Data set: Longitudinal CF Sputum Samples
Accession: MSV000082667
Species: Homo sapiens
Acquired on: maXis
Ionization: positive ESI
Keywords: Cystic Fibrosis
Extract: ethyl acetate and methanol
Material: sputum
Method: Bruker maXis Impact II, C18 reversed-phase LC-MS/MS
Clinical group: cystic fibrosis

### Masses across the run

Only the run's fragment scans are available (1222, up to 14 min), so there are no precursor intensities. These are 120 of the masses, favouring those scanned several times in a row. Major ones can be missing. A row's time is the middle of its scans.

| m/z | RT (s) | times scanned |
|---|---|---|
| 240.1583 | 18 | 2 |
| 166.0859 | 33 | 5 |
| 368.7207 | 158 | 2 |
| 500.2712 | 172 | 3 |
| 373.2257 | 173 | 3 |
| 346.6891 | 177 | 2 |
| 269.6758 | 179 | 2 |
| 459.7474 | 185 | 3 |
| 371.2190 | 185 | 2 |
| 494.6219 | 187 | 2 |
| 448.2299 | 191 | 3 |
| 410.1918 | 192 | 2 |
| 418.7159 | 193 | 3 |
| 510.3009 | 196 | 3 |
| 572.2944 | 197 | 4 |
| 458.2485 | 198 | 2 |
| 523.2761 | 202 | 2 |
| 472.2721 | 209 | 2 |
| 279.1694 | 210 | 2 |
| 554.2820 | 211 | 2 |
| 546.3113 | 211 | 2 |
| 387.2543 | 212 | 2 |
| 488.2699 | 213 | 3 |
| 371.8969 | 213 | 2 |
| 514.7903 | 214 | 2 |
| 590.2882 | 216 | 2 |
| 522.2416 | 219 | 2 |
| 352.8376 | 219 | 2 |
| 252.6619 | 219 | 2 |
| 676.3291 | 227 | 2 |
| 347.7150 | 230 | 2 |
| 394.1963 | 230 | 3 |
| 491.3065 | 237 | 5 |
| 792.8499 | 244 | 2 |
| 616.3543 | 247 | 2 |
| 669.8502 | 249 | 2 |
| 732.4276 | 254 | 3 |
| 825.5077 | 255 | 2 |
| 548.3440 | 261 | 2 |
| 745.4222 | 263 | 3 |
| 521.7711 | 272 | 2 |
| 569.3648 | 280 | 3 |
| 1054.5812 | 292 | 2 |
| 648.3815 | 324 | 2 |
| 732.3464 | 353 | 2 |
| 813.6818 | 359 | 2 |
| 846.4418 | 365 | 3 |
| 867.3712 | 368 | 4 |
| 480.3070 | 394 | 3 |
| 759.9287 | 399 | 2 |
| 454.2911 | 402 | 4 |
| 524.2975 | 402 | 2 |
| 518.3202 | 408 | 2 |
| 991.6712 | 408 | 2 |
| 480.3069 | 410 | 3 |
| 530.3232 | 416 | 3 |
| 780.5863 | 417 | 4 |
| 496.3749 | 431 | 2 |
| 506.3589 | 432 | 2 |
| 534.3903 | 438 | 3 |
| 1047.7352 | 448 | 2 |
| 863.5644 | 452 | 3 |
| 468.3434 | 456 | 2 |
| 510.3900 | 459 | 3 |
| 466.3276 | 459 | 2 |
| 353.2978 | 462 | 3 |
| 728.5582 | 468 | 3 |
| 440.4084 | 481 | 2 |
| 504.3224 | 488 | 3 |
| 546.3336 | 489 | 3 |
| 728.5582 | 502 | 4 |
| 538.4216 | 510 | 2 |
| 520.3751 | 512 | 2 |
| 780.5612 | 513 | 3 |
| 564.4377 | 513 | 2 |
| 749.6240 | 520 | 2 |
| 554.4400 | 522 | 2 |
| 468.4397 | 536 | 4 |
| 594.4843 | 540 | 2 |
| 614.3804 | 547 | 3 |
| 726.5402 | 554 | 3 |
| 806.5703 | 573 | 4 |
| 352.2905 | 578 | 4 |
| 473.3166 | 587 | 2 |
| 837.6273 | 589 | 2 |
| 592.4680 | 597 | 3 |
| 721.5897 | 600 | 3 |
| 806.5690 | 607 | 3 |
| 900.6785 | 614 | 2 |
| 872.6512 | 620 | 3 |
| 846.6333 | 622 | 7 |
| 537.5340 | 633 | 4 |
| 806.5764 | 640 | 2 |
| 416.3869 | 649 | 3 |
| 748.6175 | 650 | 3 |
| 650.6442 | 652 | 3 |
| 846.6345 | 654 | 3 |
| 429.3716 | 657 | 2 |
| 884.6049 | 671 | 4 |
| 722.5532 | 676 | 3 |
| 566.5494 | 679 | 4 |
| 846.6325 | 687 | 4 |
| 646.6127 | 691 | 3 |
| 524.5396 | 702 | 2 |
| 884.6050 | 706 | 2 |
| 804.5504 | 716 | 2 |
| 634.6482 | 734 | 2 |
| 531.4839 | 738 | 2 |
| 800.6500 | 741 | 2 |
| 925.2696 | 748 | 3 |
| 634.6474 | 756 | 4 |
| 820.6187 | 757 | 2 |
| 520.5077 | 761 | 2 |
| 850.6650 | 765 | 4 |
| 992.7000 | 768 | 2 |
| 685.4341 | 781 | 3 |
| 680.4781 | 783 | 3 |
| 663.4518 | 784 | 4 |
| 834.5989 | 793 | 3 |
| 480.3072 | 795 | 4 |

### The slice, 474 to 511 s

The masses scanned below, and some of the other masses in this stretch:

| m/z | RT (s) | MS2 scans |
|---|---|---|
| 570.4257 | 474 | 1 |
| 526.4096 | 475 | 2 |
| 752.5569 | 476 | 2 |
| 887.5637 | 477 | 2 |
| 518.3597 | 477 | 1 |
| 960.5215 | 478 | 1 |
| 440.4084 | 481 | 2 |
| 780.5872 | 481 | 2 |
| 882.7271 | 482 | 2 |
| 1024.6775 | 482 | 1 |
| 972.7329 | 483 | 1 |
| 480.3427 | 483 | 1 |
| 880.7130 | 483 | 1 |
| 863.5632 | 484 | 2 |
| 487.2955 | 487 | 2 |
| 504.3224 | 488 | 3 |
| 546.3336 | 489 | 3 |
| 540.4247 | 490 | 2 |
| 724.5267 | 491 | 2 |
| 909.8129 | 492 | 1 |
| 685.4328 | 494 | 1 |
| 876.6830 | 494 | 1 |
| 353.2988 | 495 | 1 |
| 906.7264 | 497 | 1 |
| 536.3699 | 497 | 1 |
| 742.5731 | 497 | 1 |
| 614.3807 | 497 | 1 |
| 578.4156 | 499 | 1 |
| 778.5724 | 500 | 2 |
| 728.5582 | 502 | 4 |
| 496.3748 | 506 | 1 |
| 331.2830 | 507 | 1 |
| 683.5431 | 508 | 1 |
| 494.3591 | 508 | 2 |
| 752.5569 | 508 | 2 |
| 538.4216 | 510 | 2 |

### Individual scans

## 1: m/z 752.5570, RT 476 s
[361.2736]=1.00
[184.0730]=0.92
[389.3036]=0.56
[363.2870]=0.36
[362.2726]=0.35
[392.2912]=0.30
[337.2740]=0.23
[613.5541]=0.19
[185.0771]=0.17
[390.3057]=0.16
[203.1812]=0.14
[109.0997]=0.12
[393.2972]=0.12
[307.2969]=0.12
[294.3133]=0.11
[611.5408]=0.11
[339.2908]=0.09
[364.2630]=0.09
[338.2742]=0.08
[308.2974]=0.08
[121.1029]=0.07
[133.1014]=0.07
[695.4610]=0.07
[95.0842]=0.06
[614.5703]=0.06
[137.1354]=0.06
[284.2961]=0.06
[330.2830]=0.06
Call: The ion is C43H79NO7P+. Likely class: Glycerophospholipids.
Peak formulas, by exact mass:
m/z 133.1014 C10H13+
m/z 294.3133 C20H40N+
m/z 337.2740 C21H37O3+
m/z 361.2736 C23H37O3+
m/z 363.2870 C23H39O3+
m/z 364.2630 C25H34NO+
m/z 389.3036 C25H41O3+
m/z 392.2912 C20H43NO4P+
m/z 611.5408 C41H71O3+
m/z 613.5541 C41H73O3+

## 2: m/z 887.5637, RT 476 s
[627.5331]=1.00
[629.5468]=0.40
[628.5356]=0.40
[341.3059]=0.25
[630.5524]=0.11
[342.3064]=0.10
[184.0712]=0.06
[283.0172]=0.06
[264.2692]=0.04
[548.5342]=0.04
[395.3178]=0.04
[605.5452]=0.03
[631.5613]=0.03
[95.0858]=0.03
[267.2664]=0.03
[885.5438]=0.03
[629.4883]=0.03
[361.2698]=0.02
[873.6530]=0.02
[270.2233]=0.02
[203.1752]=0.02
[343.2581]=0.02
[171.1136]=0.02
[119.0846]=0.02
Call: C47H84O13P+; most likely C47H83O13P as [M+H]+. No structure assigned. Likely class: Glycerophospholipids.
Peak formulas, by exact mass:
m/z 627.5331 C41H71O4+
m/z 629.5468 C41H73O4+

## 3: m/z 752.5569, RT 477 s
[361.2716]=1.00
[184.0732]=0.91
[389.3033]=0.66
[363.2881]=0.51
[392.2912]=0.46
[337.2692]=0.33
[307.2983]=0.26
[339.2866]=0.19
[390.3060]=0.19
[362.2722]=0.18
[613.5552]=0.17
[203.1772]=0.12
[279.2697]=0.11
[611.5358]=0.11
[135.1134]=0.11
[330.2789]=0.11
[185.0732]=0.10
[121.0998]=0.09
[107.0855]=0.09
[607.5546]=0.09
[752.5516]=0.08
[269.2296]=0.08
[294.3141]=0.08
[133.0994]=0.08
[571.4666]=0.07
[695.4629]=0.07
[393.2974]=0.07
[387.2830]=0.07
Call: The ion is C43H79NO7P+. Likely class: Glycerophospholipids.
Peak formulas, by exact mass:
m/z 107.0855 C8H11+
m/z 294.3141 C20H40N+
m/z 307.2983 C21H39O+
m/z 330.2789 C22H36NO+
m/z 361.2716 C23H37O3+
m/z 363.2881 C23H39O3+
m/z 389.3033 C25H41O3+
m/z 392.2912 C20H43NO4P+
m/z 611.5358 C41H71O3+
m/z 613.5552 C41H73O3+
m/z 752.5516 precursor

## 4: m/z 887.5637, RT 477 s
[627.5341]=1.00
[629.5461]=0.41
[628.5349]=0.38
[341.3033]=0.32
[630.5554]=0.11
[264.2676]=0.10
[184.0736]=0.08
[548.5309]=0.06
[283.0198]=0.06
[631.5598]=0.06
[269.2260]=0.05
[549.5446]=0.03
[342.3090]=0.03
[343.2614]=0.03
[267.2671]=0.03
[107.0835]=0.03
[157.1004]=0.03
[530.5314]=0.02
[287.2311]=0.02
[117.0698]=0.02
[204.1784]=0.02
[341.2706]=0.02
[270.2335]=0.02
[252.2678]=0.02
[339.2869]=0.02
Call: C47H84O13P+; most likely C47H83O13P as [M+H]+. No structure assigned. Likely class: Glycerophospholipids.
Peak formulas, by exact mass:
m/z 269.2260 C20H29+
m/z 283.0198 C8H12O9P+
m/z 341.3033 C21H41O3+
m/z 627.5341 C41H71O4+
m/z 629.5461 C41H73O4+
m/z 630.5554 C41H74O4+•

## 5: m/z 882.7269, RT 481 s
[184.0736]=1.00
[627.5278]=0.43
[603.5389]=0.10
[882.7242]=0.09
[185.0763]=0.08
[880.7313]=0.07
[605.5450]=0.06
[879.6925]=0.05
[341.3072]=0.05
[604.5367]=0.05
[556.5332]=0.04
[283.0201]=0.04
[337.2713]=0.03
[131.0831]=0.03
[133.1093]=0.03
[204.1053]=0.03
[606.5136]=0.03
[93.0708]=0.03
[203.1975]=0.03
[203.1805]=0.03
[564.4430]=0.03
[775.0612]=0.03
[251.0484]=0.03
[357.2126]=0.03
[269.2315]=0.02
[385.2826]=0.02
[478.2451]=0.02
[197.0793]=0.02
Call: Level 3: PC O-44:3 | C52H100NO7P | [M+H]+.

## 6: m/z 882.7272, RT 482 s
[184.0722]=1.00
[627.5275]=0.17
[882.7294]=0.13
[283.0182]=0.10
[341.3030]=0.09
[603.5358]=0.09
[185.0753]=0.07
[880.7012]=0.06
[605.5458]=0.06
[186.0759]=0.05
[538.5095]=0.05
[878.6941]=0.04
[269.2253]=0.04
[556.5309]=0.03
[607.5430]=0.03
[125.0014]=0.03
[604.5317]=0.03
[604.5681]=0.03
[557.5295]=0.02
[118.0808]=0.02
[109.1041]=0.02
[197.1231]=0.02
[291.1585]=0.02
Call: ether phosphatidylcholine; PC O-44:3; C52H100NO7P; [M+H]+.
Peak formulas, by exact mass:
m/z 341.3030 C21H41O3+
m/z 603.5358 C39H71O4+
m/z 605.5458 C39H73O4+
m/z 882.7294 precursor

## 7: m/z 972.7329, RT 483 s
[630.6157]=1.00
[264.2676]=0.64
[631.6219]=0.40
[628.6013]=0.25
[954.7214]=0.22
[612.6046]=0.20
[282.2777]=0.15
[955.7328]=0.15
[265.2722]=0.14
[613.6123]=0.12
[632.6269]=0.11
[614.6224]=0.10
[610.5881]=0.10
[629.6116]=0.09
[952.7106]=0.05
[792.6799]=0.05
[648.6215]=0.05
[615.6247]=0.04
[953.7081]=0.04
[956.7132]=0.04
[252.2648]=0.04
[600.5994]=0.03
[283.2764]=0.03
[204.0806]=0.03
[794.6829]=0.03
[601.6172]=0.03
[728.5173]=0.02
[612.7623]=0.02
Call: C54H102NO13+; most likely C54H101NO13 as [M+H]+. No structure assigned. Likely class: Sphingolipids.
Peak formulas, by exact mass:
m/z 264.2676 C18H34N+
m/z 282.2777 C18H36NO+
m/z 612.6046 C42H78NO+
m/z 613.6123 C39H81O4+
m/z 614.6224 C42H80NO+
m/z 628.6013 C42H78NO2+
m/z 630.6157 C42H80NO2+
m/z 954.7214 C54H100NO12+ (H2O lost)
m/z 955.7328 C54H101NO12+•

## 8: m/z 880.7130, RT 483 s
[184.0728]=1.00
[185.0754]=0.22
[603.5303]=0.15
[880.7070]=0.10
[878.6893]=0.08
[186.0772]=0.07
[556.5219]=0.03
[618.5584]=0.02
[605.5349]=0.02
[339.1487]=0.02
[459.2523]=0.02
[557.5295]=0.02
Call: Lipid: PC O-44:4 (C52H98NO7P, [M+H]+).
Peak formulas, by exact mass:
m/z 603.5303 C39H71O4+
m/z 880.7070 precursor

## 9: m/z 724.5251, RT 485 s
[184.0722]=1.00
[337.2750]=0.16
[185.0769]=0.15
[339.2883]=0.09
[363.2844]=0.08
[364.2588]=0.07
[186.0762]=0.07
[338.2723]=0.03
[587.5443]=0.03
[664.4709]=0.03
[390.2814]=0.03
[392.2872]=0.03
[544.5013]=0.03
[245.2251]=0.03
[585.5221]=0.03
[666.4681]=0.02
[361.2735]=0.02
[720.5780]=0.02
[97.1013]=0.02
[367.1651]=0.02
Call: The ion is C41H75NO7P+. Likely class: Glycerophospholipids.
Peak formulas, by exact mass:
m/z 337.2750 C24H35N+•
m/z 339.2883 C21H39O3+
m/z 364.2588 C18H39NO4P+

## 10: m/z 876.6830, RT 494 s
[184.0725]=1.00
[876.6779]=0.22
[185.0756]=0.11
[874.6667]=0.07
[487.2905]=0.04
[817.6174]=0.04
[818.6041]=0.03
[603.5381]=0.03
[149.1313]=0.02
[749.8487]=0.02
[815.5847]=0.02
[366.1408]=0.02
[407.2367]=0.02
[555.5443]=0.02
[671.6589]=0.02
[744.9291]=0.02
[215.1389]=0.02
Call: Level 3: PC O-44:6 | C52H94NO7P | [M+H]+.

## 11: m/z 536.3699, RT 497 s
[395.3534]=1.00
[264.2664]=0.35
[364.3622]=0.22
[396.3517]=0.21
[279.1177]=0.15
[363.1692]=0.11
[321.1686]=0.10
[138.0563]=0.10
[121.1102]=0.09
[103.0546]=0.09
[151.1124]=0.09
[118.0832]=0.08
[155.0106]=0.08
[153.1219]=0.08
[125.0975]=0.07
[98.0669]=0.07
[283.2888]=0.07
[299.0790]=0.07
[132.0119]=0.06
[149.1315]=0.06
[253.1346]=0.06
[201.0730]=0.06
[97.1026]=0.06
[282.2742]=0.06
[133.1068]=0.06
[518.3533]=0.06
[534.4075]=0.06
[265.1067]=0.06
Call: Lipid: LPE 22:1 (C27H54NO7P, [M+H]+).
Peak formulas, by exact mass:
m/z 103.0546 C8H7+
m/z 149.1315 C11H17+
m/z 155.0106 C3H8O5P+

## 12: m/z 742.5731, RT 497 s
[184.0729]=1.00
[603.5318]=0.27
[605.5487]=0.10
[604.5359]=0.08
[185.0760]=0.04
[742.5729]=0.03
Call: Lipid: PC O-34:3 (C42H80NO7P, [M+H]+).
Peak formulas, by exact mass:
m/z 603.5318 C39H71O4+
m/z 605.5487 C39H73O4+
m/z 742.5729 precursor

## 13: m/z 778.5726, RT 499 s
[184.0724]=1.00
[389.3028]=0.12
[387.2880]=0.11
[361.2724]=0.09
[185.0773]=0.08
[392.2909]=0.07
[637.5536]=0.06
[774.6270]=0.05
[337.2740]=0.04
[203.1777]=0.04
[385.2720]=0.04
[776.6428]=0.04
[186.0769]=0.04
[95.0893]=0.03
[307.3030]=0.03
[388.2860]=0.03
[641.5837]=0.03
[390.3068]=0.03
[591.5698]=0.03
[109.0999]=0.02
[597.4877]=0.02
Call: The ion is C45H81NO7P+. Likely class: Glycerophospholipids.
Peak formulas, by exact mass:
m/z 337.2740 C21H37O3+
m/z 361.2724 C23H37O3+
m/z 387.2880 C25H39O3+
m/z 389.3028 C25H41O3+
m/z 392.2909 C20H43NO4P+
m/z 637.5536 C43H73O3+

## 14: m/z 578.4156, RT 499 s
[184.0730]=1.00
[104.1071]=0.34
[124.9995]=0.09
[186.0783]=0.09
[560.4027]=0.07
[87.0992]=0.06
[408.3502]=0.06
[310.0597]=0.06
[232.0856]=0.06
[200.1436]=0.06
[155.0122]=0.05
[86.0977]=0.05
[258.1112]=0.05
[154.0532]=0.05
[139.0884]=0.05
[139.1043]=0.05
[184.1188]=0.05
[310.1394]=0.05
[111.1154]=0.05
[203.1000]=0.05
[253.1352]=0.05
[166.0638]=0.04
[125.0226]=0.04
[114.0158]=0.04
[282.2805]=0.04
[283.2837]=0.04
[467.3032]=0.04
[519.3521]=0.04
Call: lysophosphatidylcholine; LPC 22:1; C30H60NO7P; [M+H]+.
Peak formulas, by exact mass:
m/z 104.1071 C5H14NO+
m/z 124.9995 C2H6O4P+
m/z 125.0226 C6H5O3+
m/z 166.0638 C12H8N+
m/z 200.1436 C14H18N+
m/z 310.1394 C12H25NO6P+

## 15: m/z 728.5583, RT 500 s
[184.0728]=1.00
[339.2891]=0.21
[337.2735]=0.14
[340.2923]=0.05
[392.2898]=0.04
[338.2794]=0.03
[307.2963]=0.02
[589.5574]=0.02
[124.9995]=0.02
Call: The ion is C41H79NO7P+. Likely class: Glycerophospholipids.
Peak formulas, by exact mass:
m/z 337.2735 C21H37O3+
m/z 339.2891 C21H39O3+
m/z 392.2898 C20H43NO4P+

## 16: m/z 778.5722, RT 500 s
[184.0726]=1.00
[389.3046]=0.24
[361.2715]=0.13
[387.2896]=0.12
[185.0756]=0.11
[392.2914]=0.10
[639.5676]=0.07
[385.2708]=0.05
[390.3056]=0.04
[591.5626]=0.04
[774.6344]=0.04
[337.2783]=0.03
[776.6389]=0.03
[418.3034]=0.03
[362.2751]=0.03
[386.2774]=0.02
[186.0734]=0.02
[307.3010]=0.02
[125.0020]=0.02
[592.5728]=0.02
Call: The ion is C45H81NO7P+. Likely class: Glycerophospholipids.
Peak formulas, by exact mass:
m/z 361.2715 C23H37O3+
m/z 387.2896 C25H39O3+
m/z 389.3046 C25H41O3+
m/z 392.2914 C20H43NO4P+
m/z 639.5676 C43H75O3+

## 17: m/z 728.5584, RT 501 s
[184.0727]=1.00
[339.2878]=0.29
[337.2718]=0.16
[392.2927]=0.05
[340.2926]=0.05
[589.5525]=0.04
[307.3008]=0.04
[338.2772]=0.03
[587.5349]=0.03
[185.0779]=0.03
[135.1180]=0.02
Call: The ion is C41H79NO7P+. Likely class: Glycerophospholipids.
Peak formulas, by exact mass:
m/z 337.2718 C21H37O3+
m/z 339.2878 C21H39O3+
m/z 589.5525 C39H73O3+

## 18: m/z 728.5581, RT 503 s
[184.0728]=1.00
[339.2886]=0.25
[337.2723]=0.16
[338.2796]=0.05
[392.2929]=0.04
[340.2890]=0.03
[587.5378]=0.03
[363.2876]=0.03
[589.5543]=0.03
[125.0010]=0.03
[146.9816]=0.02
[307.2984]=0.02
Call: The ion is C41H79NO7P+. Likely class: Glycerophospholipids.
Peak formulas, by exact mass:
m/z 337.2723 C21H37O3+
m/z 338.2796 C17H41NO3P+
m/z 339.2886 C21H39O3+

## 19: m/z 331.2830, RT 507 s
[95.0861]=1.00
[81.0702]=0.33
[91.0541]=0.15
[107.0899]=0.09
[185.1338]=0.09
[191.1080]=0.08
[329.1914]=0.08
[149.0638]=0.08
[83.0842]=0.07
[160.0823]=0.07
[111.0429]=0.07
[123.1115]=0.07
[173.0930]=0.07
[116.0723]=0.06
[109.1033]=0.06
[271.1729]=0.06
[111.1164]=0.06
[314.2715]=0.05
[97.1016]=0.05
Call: The ion is C19H39O4+.
Chance of each structure for C19H38O4 [M+H]+:
2,4-dihydroxyheptadecyl acetate, CCCCCCCCCCCCCC(O)CC(O)COC(C)=O (11%)
other (89%)
Peak formulas, by exact mass:
m/z 81.0702 C6H9+
m/z 91.0541 C7H7+
m/z 95.0861 C7H11+
m/z 97.1016 C7H13+
m/z 111.0429 C6H7O2+
m/z 111.1164 C8H15+

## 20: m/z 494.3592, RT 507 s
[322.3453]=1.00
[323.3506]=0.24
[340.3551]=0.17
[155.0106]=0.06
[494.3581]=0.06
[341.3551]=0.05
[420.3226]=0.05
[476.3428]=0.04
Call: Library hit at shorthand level: LPE O-20:1 | C25H52NO6P | [M+H]+. (ether lysophosphatidylethanolamine).
Peak formulas, by exact mass:
m/z 155.0106 C3H8O5P+
m/z 322.3453 C22H44N+
m/z 340.3551 C22H46NO+
m/z 420.3226 C22H47NO4P+ (C3H6O2 lost)
m/z 494.3581 precursor

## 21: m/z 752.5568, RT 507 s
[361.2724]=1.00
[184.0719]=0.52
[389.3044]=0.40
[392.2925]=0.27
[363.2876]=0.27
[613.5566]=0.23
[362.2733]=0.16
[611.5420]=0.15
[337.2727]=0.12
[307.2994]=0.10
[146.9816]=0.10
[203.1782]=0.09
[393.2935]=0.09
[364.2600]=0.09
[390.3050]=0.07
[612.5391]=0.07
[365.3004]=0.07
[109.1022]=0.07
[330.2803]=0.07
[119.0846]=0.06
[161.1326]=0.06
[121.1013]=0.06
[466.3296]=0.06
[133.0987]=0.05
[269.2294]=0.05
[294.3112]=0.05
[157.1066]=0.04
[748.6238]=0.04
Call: The ion is C43H79NO7P+. Likely class: Glycerophospholipids.
Peak formulas, by exact mass:
m/z 119.0846 C9H11+
m/z 121.1013 C9H13+
m/z 161.1326 C12H17+
m/z 203.1782 C15H23+
m/z 307.2994 C21H39O+
m/z 337.2727 C21H37O3+
m/z 361.2724 C23H37O3+
m/z 363.2876 C23H39O3+
m/z 364.2600 C18H39NO4P+
m/z 389.3044 C25H41O3+
m/z 466.3296 C23H49NO6P+
m/z 613.5566 C41H73O3+

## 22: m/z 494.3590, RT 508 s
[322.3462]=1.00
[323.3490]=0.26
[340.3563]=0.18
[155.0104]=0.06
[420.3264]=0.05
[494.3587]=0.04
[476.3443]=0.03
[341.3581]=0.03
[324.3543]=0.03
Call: [M+H]+ of LPE O-20:1, C25H52NO6P; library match, given at the level the spectrum supports. Belongs to ether lysophosphatidylethanolamine.
Peak formulas, by exact mass:
m/z 155.0104 C3H8O5P+
m/z 322.3462 C22H44N+
m/z 340.3563 C22H46NO+
m/z 494.3587 precursor

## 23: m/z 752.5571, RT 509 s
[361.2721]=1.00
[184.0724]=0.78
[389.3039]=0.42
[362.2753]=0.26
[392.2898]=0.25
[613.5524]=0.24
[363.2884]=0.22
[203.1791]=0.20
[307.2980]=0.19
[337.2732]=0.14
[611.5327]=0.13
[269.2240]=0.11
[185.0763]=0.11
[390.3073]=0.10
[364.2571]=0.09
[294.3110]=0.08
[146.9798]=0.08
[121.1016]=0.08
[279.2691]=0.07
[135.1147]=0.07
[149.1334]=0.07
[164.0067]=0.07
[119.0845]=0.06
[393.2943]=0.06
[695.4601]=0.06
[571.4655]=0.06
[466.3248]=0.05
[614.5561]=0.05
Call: The ion is C43H79NO7P+. Likely class: Glycerophospholipids.
Peak formulas, by exact mass:
m/z 119.0845 C9H11+
m/z 121.1016 C9H13+
m/z 203.1791 C15H23+
m/z 307.2980 C21H39O+
m/z 337.2732 C21H37O3+
m/z 361.2721 C23H37O3+
m/z 363.2884 C23H39O3+
m/z 389.3039 C25H41O3+
m/z 392.2898 C20H43NO4P+
m/z 613.5524 C41H73O3+

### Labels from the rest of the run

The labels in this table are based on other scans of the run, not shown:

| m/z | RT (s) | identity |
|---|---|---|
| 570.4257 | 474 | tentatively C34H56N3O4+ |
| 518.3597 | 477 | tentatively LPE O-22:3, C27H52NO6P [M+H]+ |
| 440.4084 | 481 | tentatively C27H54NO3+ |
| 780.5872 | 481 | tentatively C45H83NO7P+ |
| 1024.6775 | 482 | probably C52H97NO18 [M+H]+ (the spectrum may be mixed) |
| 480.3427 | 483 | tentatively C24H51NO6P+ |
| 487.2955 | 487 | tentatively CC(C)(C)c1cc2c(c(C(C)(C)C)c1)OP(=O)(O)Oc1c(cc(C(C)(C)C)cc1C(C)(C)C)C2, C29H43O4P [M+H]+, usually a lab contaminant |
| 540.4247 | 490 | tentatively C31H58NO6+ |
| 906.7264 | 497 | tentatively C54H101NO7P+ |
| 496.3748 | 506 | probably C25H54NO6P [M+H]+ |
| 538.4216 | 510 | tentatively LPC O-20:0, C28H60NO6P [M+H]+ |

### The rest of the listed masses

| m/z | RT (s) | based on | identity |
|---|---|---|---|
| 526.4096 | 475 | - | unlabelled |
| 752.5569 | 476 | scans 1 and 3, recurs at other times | C43H79NO7P+ (perhaps background, or a peak's tail) |
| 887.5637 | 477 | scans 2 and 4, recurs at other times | probably C47H83O13P [M+H]+ (perhaps background, or a peak's tail) |
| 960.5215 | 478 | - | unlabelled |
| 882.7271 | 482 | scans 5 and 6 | PC O-44:3, C52H100NO7P [M+H]+ |
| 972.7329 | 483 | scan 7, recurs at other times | probably C54H101NO13 [M+H]+ (perhaps background, or a peak's tail) |
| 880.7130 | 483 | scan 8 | PC O-44:4, C52H98NO7P [M+H]+ |
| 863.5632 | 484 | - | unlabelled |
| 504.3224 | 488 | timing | probably [M+NH4]+ of the molecule that gives 487.2955 (C29H43O4P), usually a lab contaminant |
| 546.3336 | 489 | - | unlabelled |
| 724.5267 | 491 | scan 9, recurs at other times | C41H75NO7P+ (perhaps background, or a peak's tail) |
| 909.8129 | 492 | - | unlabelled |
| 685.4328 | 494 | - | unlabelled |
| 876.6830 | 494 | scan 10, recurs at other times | PC O-44:6, C52H94NO7P [M+H]+ (perhaps background, or a peak's tail) |
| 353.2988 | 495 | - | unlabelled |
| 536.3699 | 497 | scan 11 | LPE 22:1, C27H54NO7P [M+H]+ |
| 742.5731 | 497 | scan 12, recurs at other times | PC O-34:3, C42H80NO7P [M+H]+ (perhaps background, or a peak's tail) |
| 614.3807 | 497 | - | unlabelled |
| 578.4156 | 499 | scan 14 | LPC 22:1, C30H60NO7P [M+H]+ |
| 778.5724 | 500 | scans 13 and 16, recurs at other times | C45H81NO7P+ (perhaps background, or a peak's tail) |
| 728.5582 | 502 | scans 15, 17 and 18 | C41H79NO7P+ |
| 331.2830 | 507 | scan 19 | C19H39O4+ |
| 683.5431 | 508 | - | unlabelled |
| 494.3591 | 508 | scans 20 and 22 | putatively LPE O-20:1, C25H52NO6P [M+H]+ |
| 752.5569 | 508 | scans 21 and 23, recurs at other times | C43H79NO7P+ (perhaps background, or a peak's tail) |

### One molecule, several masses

- At 487 s, 2 masses probably come from one molecule, tentatively CC(C)(C)c1cc2c(c(C(C)(C)C)c1)OP(=O)(O)Oc1c(cc(C(C)(C)C)cc1C(C)(C)C)C2 (C29H43O4P), usually a lab contaminant: 487.2955 [M+H]+ and 504.3224 [M+NH4]+.